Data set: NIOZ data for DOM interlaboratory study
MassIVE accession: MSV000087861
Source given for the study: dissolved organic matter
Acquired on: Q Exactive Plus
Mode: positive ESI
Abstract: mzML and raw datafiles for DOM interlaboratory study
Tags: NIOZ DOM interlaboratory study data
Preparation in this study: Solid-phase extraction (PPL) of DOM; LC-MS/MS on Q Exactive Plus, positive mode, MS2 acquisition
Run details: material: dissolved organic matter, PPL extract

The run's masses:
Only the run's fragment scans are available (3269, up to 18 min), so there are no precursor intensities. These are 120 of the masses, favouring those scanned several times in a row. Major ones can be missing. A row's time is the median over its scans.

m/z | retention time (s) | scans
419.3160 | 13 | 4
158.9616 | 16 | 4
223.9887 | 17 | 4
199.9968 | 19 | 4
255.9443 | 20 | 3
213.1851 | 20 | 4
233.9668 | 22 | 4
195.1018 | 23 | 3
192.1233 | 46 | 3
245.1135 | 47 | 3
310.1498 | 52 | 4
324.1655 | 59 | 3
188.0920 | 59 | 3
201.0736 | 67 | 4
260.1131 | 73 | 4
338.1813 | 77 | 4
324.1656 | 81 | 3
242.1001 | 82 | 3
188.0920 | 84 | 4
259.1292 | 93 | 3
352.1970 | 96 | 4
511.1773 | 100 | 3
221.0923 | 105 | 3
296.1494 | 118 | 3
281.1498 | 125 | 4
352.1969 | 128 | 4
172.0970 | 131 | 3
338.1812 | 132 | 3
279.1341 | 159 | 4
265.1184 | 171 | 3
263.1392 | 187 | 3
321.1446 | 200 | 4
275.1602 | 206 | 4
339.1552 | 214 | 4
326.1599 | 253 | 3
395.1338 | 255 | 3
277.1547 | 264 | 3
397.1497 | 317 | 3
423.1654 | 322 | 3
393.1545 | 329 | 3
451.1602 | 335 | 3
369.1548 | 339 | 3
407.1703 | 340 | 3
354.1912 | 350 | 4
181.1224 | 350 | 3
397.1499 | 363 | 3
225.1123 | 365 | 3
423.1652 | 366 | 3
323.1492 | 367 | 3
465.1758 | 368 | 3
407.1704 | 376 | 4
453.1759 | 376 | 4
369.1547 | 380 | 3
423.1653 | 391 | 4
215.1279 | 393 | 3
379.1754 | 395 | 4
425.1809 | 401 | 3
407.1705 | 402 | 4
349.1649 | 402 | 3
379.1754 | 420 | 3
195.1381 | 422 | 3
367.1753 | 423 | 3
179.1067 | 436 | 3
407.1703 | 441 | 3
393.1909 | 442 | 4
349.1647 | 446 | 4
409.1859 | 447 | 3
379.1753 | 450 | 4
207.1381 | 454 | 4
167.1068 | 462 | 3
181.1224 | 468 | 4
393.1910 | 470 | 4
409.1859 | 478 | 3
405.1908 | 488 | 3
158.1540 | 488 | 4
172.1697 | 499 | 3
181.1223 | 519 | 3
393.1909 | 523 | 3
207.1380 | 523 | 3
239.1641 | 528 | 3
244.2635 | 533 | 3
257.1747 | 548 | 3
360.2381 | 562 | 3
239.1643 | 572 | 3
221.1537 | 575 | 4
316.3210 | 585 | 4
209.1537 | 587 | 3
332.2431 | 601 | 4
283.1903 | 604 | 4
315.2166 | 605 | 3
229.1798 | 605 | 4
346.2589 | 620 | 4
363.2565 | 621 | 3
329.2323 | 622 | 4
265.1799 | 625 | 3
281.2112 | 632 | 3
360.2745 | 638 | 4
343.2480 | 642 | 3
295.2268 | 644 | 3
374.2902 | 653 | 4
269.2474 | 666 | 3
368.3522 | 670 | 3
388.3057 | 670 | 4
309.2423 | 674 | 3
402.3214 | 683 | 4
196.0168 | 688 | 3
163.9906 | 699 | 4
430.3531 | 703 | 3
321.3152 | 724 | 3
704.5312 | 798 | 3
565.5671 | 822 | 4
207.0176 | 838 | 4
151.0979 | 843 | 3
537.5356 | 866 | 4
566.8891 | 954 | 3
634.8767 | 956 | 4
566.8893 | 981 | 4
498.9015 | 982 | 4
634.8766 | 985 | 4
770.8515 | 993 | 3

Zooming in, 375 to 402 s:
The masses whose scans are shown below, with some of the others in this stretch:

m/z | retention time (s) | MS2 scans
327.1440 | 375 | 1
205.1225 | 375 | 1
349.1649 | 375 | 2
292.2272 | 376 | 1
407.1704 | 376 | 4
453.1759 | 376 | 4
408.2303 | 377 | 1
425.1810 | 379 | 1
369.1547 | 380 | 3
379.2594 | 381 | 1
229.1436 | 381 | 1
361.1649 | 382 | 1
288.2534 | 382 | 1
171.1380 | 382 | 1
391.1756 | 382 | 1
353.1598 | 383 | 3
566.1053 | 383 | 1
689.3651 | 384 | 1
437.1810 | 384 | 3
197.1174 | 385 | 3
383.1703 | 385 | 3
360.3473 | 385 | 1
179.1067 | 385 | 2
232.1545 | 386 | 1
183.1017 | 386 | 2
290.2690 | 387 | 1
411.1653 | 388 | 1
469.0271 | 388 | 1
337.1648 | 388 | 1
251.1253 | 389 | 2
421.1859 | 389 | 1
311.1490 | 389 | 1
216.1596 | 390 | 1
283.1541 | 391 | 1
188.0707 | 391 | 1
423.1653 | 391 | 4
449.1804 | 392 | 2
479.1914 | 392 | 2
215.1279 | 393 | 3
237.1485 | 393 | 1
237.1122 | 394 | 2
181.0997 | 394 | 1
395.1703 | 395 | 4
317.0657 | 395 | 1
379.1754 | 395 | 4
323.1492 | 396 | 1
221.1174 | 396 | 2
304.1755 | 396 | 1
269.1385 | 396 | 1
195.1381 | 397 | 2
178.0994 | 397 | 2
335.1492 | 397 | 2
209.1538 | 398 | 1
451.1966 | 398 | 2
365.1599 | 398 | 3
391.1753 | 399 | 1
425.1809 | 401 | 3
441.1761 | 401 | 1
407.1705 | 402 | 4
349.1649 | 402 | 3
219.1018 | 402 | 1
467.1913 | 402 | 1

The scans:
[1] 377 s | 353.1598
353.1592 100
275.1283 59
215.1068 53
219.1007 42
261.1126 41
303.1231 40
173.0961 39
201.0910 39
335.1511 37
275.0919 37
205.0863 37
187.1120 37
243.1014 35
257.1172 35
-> Ion C18H25O7+, likely [M+H]+ of C18H24O7; structure open.
Peak assignments:
- 173.0961 C12H13O+
- 187.1120 C13H15O+
- 201.0910 C13H13O2+
- 205.0863 C12H13O3+
- 215.1068 C14H15O2+
- 257.1172 C16H17O3+
- 261.1126 C15H17O4+ loss of C3H8O3
- 275.0919 C15H15O5+
- 275.1283 C16H19O4+ loss of C2H6O3
- 303.1231 C17H19O5+
- 353.1592 C18H25O7+ (precursor)

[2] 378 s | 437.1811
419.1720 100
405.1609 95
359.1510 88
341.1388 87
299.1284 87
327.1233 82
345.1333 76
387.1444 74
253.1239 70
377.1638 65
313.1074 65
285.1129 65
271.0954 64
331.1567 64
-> Ion formula C22H29O9+; adduct and structure open.
Peak assignments:
- 253.1239 C17H17O2+
- 285.1129 C17H17O4+
- 299.1284 C18H19O4+
- 327.1233 C19H19O5+
- 341.1388 C20H21O5+
- 359.1510 C20H23O6+ loss of C2H6O3
- 387.1444 C21H23O7+
- 419.1720 C22H27O8+ loss of H2O

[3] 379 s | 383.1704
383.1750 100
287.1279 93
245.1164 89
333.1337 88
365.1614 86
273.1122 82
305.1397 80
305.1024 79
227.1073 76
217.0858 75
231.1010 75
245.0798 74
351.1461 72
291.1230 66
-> Ion C19H27O8+, likely [M+H]+ of C19H26O8; structure open.
Peak assignments:
- 217.0858 C13H13O3+
- 273.1122 C16H17O4+
- 287.1279 C17H19O4+
- 291.1230 C16H19O5+ loss of C3H8O3
- 305.1024 C16H17O6+
- 305.1397 C17H21O5+ loss of C2H6O3
- 333.1337 C18H21O6+
- 365.1614 C19H25O7+ loss of H2O
- 383.1750 C19H27O8+ (precursor)

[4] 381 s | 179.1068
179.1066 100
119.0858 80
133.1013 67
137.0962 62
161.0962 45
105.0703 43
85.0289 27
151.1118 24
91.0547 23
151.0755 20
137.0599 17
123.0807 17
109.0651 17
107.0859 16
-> Ion formula C11H15O2+; adduct and structure open.
Peak assignments:
- 85.0289 C4H5O2+ loss of C7H10
- 91.0547 C7H7+ loss of C4H8O2
- 105.0703 C8H9+ loss of C3H6O2
- 107.0859 C8H11+ loss of C3H4O2
- 109.0651 C7H9O+ loss of C4H6O
- 119.0858 C9H11+ loss of C2H4O2
- 123.0807 C8H11O+ loss of C3H4O
- 133.1013 C10H13+ loss of CH2O2
- 137.0599 C8H9O2+ loss of C3H6
- 137.0962 C9H13O+ loss of C2H2O
- 151.0755 C9H11O2+ loss of C2H4
- 151.1118 C10H15O+ loss of CO
- 161.0962 C11H13O+ loss of H2O
- 179.1066 C11H15O2+ (precursor)

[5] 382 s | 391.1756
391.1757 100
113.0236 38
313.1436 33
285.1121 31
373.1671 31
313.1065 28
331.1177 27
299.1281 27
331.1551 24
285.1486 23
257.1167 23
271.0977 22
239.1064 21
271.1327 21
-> Ion C21H27O7+, likely [M+H]+ of C21H26O7; structure open.
Peak assignments:
- 113.0236 C5H5O3+
- 271.0977 C16H15O4+
- 285.1121 C17H17O4+
- 285.1486 C18H21O3+
- 299.1281 C18H19O4+ loss of C3H8O3
- 313.1436 C19H21O4+ loss of C2H6O3
- 331.1177 C18H19O6+ loss of C3H8O
- 331.1551 C19H23O5+ loss of C2H4O2
- 391.1757 C21H27O7+ (precursor)

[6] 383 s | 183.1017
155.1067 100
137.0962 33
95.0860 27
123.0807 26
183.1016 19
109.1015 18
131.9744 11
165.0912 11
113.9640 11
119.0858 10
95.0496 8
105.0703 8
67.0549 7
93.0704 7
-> Ion formula C10H15O3+; adduct and structure open.
Peak assignments:
- 67.0549 C5H7+
- 93.0704 C7H9+ loss of C3H6O3
- 95.0496 C6H7O+ loss of C4H8O2
- 95.0860 C7H11+ loss of C3H4O3
- 105.0703 C8H9+ loss of C2H6O3
- 109.1015 C8H13+ loss of C2H2O3
- 119.0858 C9H11+ loss of CH2O2 + H2O
- 123.0807 C8H11O+ loss of C2H4O2
- 137.0962 C9H13O+ loss of CH2O2
- 155.1067 C9H15O2+ loss of CO
- 165.0912 C10H13O2+ loss of H2O
- 183.1016 C10H15O3+ (precursor)

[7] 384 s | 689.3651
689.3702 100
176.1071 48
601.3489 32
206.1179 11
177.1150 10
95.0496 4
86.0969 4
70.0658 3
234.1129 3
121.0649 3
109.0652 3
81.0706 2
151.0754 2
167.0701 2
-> Ranked ion formulas (unconfirmed): C36H53N2O11+, score 0.22. By mass alone: 121.0649 C8H9O+, 109.0652 C7H9O+, 95.0496 C6H7O+, 86.0969 C5H12N+, 81.0706 C6H9+, 70.0658 C4H8N+.

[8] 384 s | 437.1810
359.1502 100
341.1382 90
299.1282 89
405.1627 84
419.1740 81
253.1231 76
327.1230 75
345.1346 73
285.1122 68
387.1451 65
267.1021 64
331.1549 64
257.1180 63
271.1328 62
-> Ion C22H29O9+, likely [M+H]+ of C22H28O9; structure open.
Peak assignments:
- 253.1231 C17H17O2+
- 257.1180 C16H17O3+
- 271.1328 C17H19O3+
- 285.1122 C17H17O4+
- 299.1282 C18H19O4+
- 327.1230 C19H19O5+
- 331.1549 C19H23O5+
- 345.1346 C19H21O6+ loss of C3H8O3
- 359.1502 C20H23O6+ loss of C2H6O3
- 387.1451 C21H23O7+

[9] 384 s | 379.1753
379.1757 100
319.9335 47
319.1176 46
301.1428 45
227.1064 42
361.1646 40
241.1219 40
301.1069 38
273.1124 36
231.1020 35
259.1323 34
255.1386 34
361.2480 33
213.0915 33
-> Ion C20H27O7+, likely [M+H]+ of C20H26O7; structure open.

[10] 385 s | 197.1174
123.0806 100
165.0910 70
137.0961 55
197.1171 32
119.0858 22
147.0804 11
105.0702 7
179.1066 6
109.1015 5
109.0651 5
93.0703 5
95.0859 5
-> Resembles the [M+H]+ spectrum of Methyl jasmonate (CCC=CCC1C(=O)CCC1CC(=O)OC, m/z 225.1485); the precursor differs by -C2H4. 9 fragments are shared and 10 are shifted. So [M+H]+ of C11H16O3. The link is tentative.
Peak assignments:
- 93.0703 C7H9+
- 95.0859 C7H11+
- 105.0702 C8H9+ loss of C3H8O3
- 109.0651 C7H9O+ loss of C4H8O2
- 109.1015 C8H13+ loss of C3H4O3
- 119.0858 C9H11+ loss of C2H6O3
- 123.0806 C8H11O+ loss of C3H6O2
- 137.0961 C9H13O+ loss of C2H4O2
- 147.0804 C10H11O+
- 165.0910 C10H13O2+ loss of CH4O
- 179.1066 C11H15O2+ loss of H2O
- 197.1171 C11H17O3+ (precursor)

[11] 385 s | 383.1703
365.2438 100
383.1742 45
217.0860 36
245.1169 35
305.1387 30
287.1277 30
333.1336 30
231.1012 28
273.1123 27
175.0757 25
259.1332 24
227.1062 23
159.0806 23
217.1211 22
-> Ion C19H27O8+, likely [M+H]+ of C19H26O8; structure open.
Peak assignments:
- 159.0806 C11H11O+
- 175.0757 C11H11O2+
- 217.0860 C13H13O3+
- 259.1332 C16H19O3+
- 273.1123 C16H17O4+
- 287.1277 C17H19O4+
- 305.1387 C17H21O5+ loss of C2H6O3
- 333.1336 C18H21O6+
- 383.1742 C19H27O8+ (precursor)

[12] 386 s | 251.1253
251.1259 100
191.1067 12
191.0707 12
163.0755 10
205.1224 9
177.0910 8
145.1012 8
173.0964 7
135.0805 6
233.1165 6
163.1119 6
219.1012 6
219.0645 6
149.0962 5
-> Ion C12H20NaO4+, likely [M+Na]+ of C12H20O4; structure open. A better scan would help confirm this.
Peak assignments:
- 135.0805 C9H11O+
- 145.1012 C11H13+
- 149.0962 C10H13O+
- 163.0755 C10H11O2+
- 163.1119 C11H15O+
- 173.0964 C12H13O+
- 177.0910 C11H13O2+
- 191.1067 C12H15O2+
- 233.1165 C12H18NaO3+ loss of H2O
- 251.1259 C12H20NaO4+ (precursor)

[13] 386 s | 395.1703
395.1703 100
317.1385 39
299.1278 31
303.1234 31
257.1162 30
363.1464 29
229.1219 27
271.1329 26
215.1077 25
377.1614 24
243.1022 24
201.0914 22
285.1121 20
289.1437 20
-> Ion C20H27O8+, likely [M+H]+ of C20H26O8; structure open.
Peak assignments:
- 201.0914 C13H13O2+
- 215.1077 C14H15O2+
- 243.1022 C15H15O3+
- 271.1329 C17H19O3+
- 285.1121 C17H17O4+
- 289.1437 C17H21O4+
- 299.1278 C18H19O4+
- 303.1234 C17H19O5+ loss of C3H8O3
- 317.1385 C18H21O5+ loss of C2H6O3
- 377.1614 C20H25O7+ loss of H2O
- 395.1703 C20H27O8+ (precursor)

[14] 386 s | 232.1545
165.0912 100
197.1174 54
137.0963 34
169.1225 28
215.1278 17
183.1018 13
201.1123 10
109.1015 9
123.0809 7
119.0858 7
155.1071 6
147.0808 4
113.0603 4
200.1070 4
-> Ion formula C11H22NO4+; adduct and structure open.
Peak assignments:
- 109.1015 C8H13+
- 119.0858 C9H11+
- 123.0809 C8H11O+
- 137.0963 C9H13O+
- 147.0808 C10H11O+
- 155.1071 C9H15O2+ loss of C2H7NO2
- 165.0912 C10H13O2+
- 169.1225 C10H17O2+ loss of CH5NO2
- 183.1018 C10H15O3+
- 197.1174 C11H17O3+ loss of H2O + NH3
- 201.1123 C10H17O4+ loss of CH5N
- 215.1278 C11H19O4+ loss of NH3

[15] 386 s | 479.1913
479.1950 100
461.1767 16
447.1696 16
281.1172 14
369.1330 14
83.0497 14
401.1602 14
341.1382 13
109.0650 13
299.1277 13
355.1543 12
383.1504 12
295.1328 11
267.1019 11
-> Tentative composition C24H31O10+.
Peak assignments:
- 83.0497 C5H7O+
- 109.0650 C7H9O+
- 267.1019 C17H15O3+
- 281.1172 C18H17O3+
- 355.1543 C21H23O5+
- 383.1504 C22H23O6+
- 401.1602 C22H25O7+ loss of C2H6O3
- 479.1950 C24H31O10+ (precursor)

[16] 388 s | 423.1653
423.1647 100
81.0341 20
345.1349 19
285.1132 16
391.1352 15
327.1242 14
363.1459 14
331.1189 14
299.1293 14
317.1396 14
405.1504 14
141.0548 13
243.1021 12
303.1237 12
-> Ion C21H27O9+, likely [M+H]+ of C21H26O9; structure open.
Peak assignments:
- 81.0341 C5H5O+
- 141.0548 C7H9O3+
- 243.1021 C15H15O3+
- 285.1132 C17H17O4+
- 299.1293 C18H19O4+
- 303.1237 C17H19O5+
- 317.1396 C18H21O5+
- 327.1242 C19H19O5+
- 331.1189 C18H19O6+ loss of C3H8O3
- 345.1349 C19H21O6+ loss of C2H6O3
- 363.1459 C19H23O7+ loss of C2H4O2
- 423.1647 C21H27O9+ (precursor)

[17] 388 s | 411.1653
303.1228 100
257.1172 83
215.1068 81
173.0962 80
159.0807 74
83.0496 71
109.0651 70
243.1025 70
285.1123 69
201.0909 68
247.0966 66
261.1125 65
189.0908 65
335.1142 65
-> Ion C20H27O9+, likely [M+H]+ of C20H26O9; structure open.
Peak assignments:
- 83.0496 C5H7O+
- 109.0651 C7H9O+
- 159.0807 C11H11O+
- 173.0962 C12H13O+
- 189.0908 C12H13O2+
- 201.0909 C13H13O2+
- 215.1068 C14H15O2+
- 243.1025 C15H15O3+
- 247.0966 C14H15O4+
- 257.1172 C16H17O3+
- 261.1125 C15H17O4+
- 285.1123 C17H17O4+
- 303.1228 C17H19O5+
- 335.1142 C17H19O7+ loss of C3H8O2

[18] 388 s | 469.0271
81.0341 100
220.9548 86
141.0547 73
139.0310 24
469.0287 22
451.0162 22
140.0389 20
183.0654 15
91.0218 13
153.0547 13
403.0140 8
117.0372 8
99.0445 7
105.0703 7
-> By mass alone: 153.0547 C8H9O3+, 141.0547 C7H9O3+, 105.0703 C8H9+, 99.0445 C5H7O2+, 81.0341 C5H5O+.

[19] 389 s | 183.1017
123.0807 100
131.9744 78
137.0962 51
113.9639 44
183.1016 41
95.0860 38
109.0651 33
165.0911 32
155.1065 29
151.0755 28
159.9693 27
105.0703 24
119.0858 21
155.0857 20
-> Ion C10H15O3+, likely [M+H]+ of C10H14O3; structure open.
Peak assignments:
- 95.0860 C7H11+ loss of C3H4O3
- 105.0703 C8H9+ loss of C2H6O3
- 109.0651 C7H9O+ loss of C3H6O2
- 119.0858 C9H11+ loss of CH2O2 + H2O
- 123.0807 C8H11O+ loss of C2H4O2
- 137.0962 C9H13O+ loss of CH2O2
- 151.0755 C9H11O2+ loss of CH4O
- 155.1065 C9H15O2+ loss of CO
- 165.0911 C10H13O2+ loss of H2O
- 183.1016 C10H15O3+ (precursor)

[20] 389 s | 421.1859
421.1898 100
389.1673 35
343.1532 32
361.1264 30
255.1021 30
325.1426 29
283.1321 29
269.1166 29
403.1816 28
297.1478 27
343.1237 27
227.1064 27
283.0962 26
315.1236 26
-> Tentative composition C22H29O8+.

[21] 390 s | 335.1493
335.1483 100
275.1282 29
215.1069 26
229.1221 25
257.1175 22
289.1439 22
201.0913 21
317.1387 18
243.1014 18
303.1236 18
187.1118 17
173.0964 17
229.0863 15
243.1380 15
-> Ion formula C18H23O6+; adduct and structure open.
Peak assignments:
- 173.0964 C12H13O+
- 187.1118 C13H15O+
- 201.0913 C13H13O2+
- 215.1069 C14H15O2+
- 229.0863 C14H13O3+
- 229.1221 C15H17O2+
- 243.1014 C15H15O3+ loss of C3H8O3
- 243.1380 C16H19O2+ loss of C2H4O4
- 257.1175 C16H17O3+ loss of C2H6O3
- 275.1282 C16H19O4+ loss of C2H4O2
- 289.1439 C17H21O4+ loss of CH2O2
- 303.1236 C17H19O5+ loss of CH4O
- 317.1387 C18H21O5+ loss of H2O
- 335.1483 C18H23O6+ (precursor)

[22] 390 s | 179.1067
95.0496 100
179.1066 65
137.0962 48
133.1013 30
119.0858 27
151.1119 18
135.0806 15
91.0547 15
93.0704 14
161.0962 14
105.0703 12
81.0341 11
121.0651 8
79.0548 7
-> Ion formula C11H15O2+; adduct and structure open.
Peak assignments:
- 79.0548 C6H7+
- 81.0341 C5H5O+ loss of C6H10O
- 91.0547 C7H7+ loss of C4H8O2
- 93.0704 C7H9+ loss of C4H6O2
- 95.0496 C6H7O+ loss of C5H8O
- 105.0703 C8H9+ loss of C3H6O2
- 119.0858 C9H11+ loss of C2H4O2
- 121.0651 C8H9O+ loss of C3H6O
- 133.1013 C10H13+ loss of CH2O2
- 135.0806 C9H11O+ loss of C2H4O
- 137.0962 C9H13O+ loss of C2H2O
- 151.1119 C10H15O+ loss of CO
- 161.0962 C11H13O+ loss of H2O
- 179.1066 C11H15O2+ (precursor)

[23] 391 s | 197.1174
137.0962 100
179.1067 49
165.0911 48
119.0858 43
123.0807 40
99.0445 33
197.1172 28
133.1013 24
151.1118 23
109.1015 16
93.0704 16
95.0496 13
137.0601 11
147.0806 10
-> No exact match. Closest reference: Methyl jasmonate, CCC=CCC1C(=O)CCC1CC(=O)OC ([M+H]+ 225.1485), shifted by -28.0313 (-C2H4). (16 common, 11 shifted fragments) Ion C11H17O3+, neutral C11H16O3. The link is tentative.
Peak assignments:
- 93.0704 C7H9+
- 95.0496 C6H7O+
- 109.1015 C8H13+ loss of C3H4O3
- 119.0858 C9H11+ loss of C2H6O3
- 123.0807 C8H11O+ loss of C3H6O2
- 133.1013 C10H13+ loss of CH2O2 + H2O
- 137.0601 C8H9O2+ loss of C3H8O
- 137.0962 C9H13O+ loss of C2H4O2
- 147.0806 C10H11O+
- 151.1118 C10H15O+ loss of CH2O2
- 165.0911 C10H13O2+ loss of CH4O
- 179.1067 C11H15O2+ loss of H2O
- 197.1172 C11H17O3+ (precursor)

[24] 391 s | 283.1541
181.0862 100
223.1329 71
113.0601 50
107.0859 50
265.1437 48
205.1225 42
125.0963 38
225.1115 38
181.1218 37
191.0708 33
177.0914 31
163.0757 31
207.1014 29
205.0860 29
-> Ion C15H23O5+, likely [M+H]+ of C15H22O5; structure open.
Peak assignments:
- 107.0859 C8H11+
- 113.0601 C6H9O2+
- 125.0963 C8H13O+
- 163.0757 C10H11O2+
- 177.0914 C11H13O2+
- 181.0862 C10H13O3+
- 205.0860 C12H13O3+
- 205.1225 C13H17O2+ loss of C2H6O3
- 207.1014 C12H15O3+ loss of C3H8O2
- 223.1329 C13H19O3+ loss of C2H4O2
- 265.1437 C15H21O4+ loss of H2O

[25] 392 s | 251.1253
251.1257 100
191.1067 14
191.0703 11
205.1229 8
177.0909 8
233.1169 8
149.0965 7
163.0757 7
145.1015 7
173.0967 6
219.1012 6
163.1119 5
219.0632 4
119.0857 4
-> Ion C12H20NaO4+, likely [M+Na]+ of C12H20O4; structure open. A better scan would help confirm this.
Peak assignments:
- 119.0857 C9H11+
- 145.1015 C11H13+
- 149.0965 C10H13O+
- 163.0757 C10H11O2+
- 163.1119 C11H15O+
- 173.0967 C12H13O+
- 177.0909 C11H13O2+
- 191.1067 C12H15O2+
- 251.1257 C12H20NaO4+ (precursor)

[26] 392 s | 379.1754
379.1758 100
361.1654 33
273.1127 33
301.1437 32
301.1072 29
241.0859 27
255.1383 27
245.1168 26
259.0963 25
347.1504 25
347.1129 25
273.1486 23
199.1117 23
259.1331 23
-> Ion C20H27O7+, likely [M+H]+ of C20H26O7; structure open.
Peak assignments:
- 199.1117 C14H15O+
- 255.1383 C17H19O2+
- 259.1331 C16H19O3+
- 273.1127 C16H17O4+
- 273.1486 C17H21O3+
- 301.1072 C17H17O5+
- 301.1437 C18H21O4+ loss of C2H6O3
- 347.1504 C19H23O6+ loss of CH4O
- 361.1654 C20H25O6+ loss of H2O
- 379.1758 C20H27O7+ (precursor)

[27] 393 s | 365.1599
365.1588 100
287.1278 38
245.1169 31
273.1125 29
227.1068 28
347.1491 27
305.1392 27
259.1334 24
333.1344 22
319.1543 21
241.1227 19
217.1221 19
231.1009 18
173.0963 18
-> Ion C19H25O7+, likely [M+H]+ of C19H24O7; structure open.
Peak assignments:
- 173.0963 C12H13O+
- 217.1221 C14H17O2+
- 227.1068 C15H15O2+
- 241.1227 C16H17O2+
- 259.1334 C16H19O3+
- 273.1125 C16H17O4+ loss of C3H8O3
- 287.1278 C17H19O4+ loss of C2H6O3
- 305.1392 C17H21O5+ loss of C2H4O2
- 319.1543 C18H23O5+ loss of CH2O2
- 333.1344 C18H21O6+ loss of CH4O
- 347.1491 C19H23O6+ loss of H2O
- 365.1588 C19H25O7+ (precursor)

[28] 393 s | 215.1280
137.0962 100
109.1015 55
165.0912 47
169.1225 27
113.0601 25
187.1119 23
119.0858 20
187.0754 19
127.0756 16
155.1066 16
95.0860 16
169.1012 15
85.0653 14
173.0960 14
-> Ion C11H19O4+, likely [M+H]+ of C11H18O4; structure open.
Peak assignments:
- 85.0653 C5H9O+
- 95.0860 C7H11+
- 109.1015 C8H13+
- 113.0601 C6H9O2+
- 119.0858 C9H11+
- 127.0756 C7H11O2+ loss of C4H8O2
- 137.0962 C9H13O+ loss of C2H6O3
- 155.1066 C9H15O2+ loss of C2H4O2
- 165.0912 C10H13O2+
- 169.1225 C10H17O2+ loss of CH2O2

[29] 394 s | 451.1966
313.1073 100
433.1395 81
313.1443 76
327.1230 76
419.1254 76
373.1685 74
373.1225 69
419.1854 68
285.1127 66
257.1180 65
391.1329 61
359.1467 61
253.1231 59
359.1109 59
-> Ion C23H31O9+, likely [M+H]+ of C23H30O9; structure open.
Peak assignments:
- 253.1231 C17H17O2+
- 257.1180 C16H17O3+
- 285.1127 C17H17O4+
- 313.1443 C19H21O4+

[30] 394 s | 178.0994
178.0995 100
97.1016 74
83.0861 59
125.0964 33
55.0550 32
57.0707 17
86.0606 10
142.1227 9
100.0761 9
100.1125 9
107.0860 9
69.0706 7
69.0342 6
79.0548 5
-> Ion C8H17ClNO+, likely [M+H]+ of C8H16ClNO; structure open.
Structure candidates for C8H16ClNO [M+H]+, most likely first:
- 8-chlorooctanamide, NC(=O)CCCCCCCCl 0.34
- 3-chlorooctanamide, CCCCCC(Cl)CC(N)=O 0.06
- not listed 0.60
Peak assignments:
- 55.0550 C4H7+
- 57.0707 C4H9+
- 69.0342 C4H5O+
- 69.0706 C5H9+
- 79.0548 C6H7+
- 83.0861 C6H11+ loss of C2H6ClNO
- 86.0606 C4H8NO+ loss of C4H9Cl
- 97.1016 C7H13+ loss of CH4ClNO
- 100.0761 C5H10NO+ loss of C3H7Cl
- 100.1125 C6H14N+ loss of C2H3ClO
- 142.1227 C8H16NO+ loss of HCl
- 178.0995 C8H17ClNO+ (precursor)

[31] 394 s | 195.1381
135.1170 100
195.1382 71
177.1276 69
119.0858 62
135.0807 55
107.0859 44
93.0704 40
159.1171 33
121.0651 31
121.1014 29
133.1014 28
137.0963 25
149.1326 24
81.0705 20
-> Ion formula C12H19O2+; adduct and structure open.
Peak assignments:
- 81.0705 C6H9+
- 93.0704 C7H9+
- 107.0859 C8H11+ loss of C4H8O2
- 119.0858 C9H11+ loss of C3H8O2
- 121.0651 C8H9O+ loss of C4H10O
- 121.1014 C9H13+ loss of C3H6O2
- 133.1014 C10H13+ loss of C2H6O2
- 135.0807 C9H11O+ loss of C3H8O
- 135.1170 C10H15+ loss of C2H4O2
- 137.0963 C9H13O+ loss of C3H6O
- 149.1326 C11H17+ loss of CH2O2
- 159.1171 C12H15+ loss of 2 H2O
- 177.1276 C12H17O+ loss of H2O
- 195.1382 C12H19O2+ (precursor)

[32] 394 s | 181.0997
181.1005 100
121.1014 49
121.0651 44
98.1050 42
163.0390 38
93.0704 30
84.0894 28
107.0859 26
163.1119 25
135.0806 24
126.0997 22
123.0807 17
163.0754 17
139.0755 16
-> By mass alone: 107.0859 C8H11+, 93.0704 C7H9+.

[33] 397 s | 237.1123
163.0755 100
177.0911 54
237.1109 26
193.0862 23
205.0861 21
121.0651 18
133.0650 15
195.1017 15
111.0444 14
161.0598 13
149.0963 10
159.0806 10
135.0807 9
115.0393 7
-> Ion formula C13H17O4+; adduct and structure open.
Peak assignments:
- 111.0444 C6H7O2+
- 115.0393 C5H7O3+
- 121.0651 C8H9O+
- 133.0650 C9H9O+
- 135.0807 C9H11O+
- 149.0963 C10H13O+ loss of C3H4O3
- 159.0806 C11H11O+ loss of C2H6O3
- 161.0598 C10H9O2+ loss of C3H8O2
- 163.0755 C10H11O2+ loss of C3H6O2
- 177.0911 C11H13O2+ loss of C2H4O2
- 193.0862 C11H13O3+ loss of C2H4O
- 195.1017 C11H15O3+ loss of C2H2O
- 205.0861 C12H13O3+ loss of CH4O
- 237.1109 C13H17O4+ (precursor)

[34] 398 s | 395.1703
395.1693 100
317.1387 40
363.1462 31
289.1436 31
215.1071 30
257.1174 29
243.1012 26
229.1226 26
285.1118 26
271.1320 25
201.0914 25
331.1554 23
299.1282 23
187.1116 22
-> Ion C20H27O8+, likely [M+H]+ of C20H26O8; structure open.
Peak assignments:
- 187.1116 C13H15O+
- 201.0914 C13H13O2+
- 215.1071 C14H15O2+
- 229.1226 C15H17O2+
- 257.1174 C16H17O3+
- 289.1436 C17H21O4+
- 299.1282 C18H19O4+
- 317.1387 C18H21O5+ loss of C2H6O3
- 331.1554 C19H23O5+ loss of CH2O2 + H2O
- 395.1693 C20H27O8+ (precursor)

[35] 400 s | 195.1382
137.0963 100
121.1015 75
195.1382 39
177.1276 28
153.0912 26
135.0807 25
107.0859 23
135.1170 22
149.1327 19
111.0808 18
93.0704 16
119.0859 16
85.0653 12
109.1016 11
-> Ion formula C12H19O2+; adduct and structure open.
Peak assignments:
- 85.0653 C5H9O+
- 93.0704 C7H9+
- 107.0859 C8H11+ loss of C4H8O2
- 109.1016 C8H13+ loss of C4H6O2
- 111.0808 C7H11O+ loss of C5H8O
- 119.0859 C9H11+ loss of C3H8O2
- 121.1015 C9H13+ loss of C3H6O2
- 135.0807 C9H11O+ loss of C3H8O
- 135.1170 C10H15+ loss of C2H4O2
- 137.0963 C9H13O+ loss of C3H6O
- 149.1327 C11H17+ loss of CH2O2
- 153.0912 C9H13O2+ loss of C3H6
- 177.1276 C12H17O+ loss of H2O
- 195.1382 C12H19O2+ (precursor)

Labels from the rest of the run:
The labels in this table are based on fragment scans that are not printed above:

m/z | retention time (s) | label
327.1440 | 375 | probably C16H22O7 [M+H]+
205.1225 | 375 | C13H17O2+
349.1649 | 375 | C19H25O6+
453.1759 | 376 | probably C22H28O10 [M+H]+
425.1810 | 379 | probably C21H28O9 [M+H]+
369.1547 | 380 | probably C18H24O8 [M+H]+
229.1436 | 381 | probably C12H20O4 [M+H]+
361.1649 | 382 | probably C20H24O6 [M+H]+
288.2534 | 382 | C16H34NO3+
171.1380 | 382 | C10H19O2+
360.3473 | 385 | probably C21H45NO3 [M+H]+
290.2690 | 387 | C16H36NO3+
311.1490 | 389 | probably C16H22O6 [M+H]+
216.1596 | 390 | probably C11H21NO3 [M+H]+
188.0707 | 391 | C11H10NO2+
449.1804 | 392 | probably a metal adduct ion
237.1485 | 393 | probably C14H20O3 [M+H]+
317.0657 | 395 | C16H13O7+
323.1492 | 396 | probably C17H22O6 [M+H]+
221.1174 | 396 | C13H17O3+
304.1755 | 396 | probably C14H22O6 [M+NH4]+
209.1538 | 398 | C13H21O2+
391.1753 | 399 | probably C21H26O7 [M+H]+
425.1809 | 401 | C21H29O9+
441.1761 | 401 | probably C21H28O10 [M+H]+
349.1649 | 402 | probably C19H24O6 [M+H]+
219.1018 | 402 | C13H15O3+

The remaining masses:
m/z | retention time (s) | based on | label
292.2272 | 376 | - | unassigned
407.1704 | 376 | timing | probably [M+H-H2O]+ of the molecule that gives 425.1810 (C21H28O9)
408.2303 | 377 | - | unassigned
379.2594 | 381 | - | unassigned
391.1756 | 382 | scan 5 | probably C21H26O7 [M+H]+
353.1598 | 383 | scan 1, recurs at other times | probably C18H24O7 [M+H]+ (perhaps background, or a peak's tail)
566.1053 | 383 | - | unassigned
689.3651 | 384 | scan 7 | unassigned
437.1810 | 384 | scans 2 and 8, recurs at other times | probably C22H28O9 [M+H]+ (perhaps background, or a peak's tail)
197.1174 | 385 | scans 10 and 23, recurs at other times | probably C11H16O3 [M+H]+ (perhaps background, or a peak's tail)
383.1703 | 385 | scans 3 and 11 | probably C19H26O8 [M+H]+
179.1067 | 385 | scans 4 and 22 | C11H15O2+
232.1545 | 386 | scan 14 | C11H22NO4+
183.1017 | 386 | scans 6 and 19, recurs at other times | probably C10H14O3 [M+H]+ (perhaps background, or a peak's tail)
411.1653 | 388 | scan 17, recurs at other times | probably C20H26O9 [M+H]+ (perhaps background, or a peak's tail)
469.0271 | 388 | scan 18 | unassigned
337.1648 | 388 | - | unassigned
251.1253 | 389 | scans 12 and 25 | probably C12H20O4 [M+Na]+
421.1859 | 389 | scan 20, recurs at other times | tentatively C22H29O8+ (perhaps background, or a peak's tail)
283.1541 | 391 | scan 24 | probably C15H22O5 [M+H]+
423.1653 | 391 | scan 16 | probably C21H26O9 [M+H]+
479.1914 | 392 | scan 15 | tentatively C24H31O10+
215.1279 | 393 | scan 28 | probably C11H18O4 [M+H]+
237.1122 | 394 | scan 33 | C13H17O4+
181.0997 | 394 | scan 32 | unassigned
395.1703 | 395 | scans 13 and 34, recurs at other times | probably C20H26O8 [M+H]+ (perhaps background, or a peak's tail)
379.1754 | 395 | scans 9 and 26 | probably C20H26O7 [M+H]+
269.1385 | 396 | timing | probably [M+H-H2O]+ of the molecule that gives 304.1755 (C14H22O6)
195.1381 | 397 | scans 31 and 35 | C12H19O2+
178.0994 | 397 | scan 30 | probably C8H16ClNO [M+H]+
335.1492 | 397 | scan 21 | C18H23O6+
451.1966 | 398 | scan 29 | probably C23H30O9 [M+H]+
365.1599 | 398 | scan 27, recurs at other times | probably C19H24O7 [M+H]+ (perhaps background, or a peak's tail)
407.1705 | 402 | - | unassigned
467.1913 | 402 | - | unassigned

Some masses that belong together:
- At 379 s, 2 masses probably come from one molecule, C21H28O9: 425.1810 [M+H]+ and 407.1704 [M+H-H2O]+.
- At 396 s, 2 masses probably come from one molecule, C14H22O6: 304.1755 [M+NH4]+ and 269.1385 [M+H-H2O]+.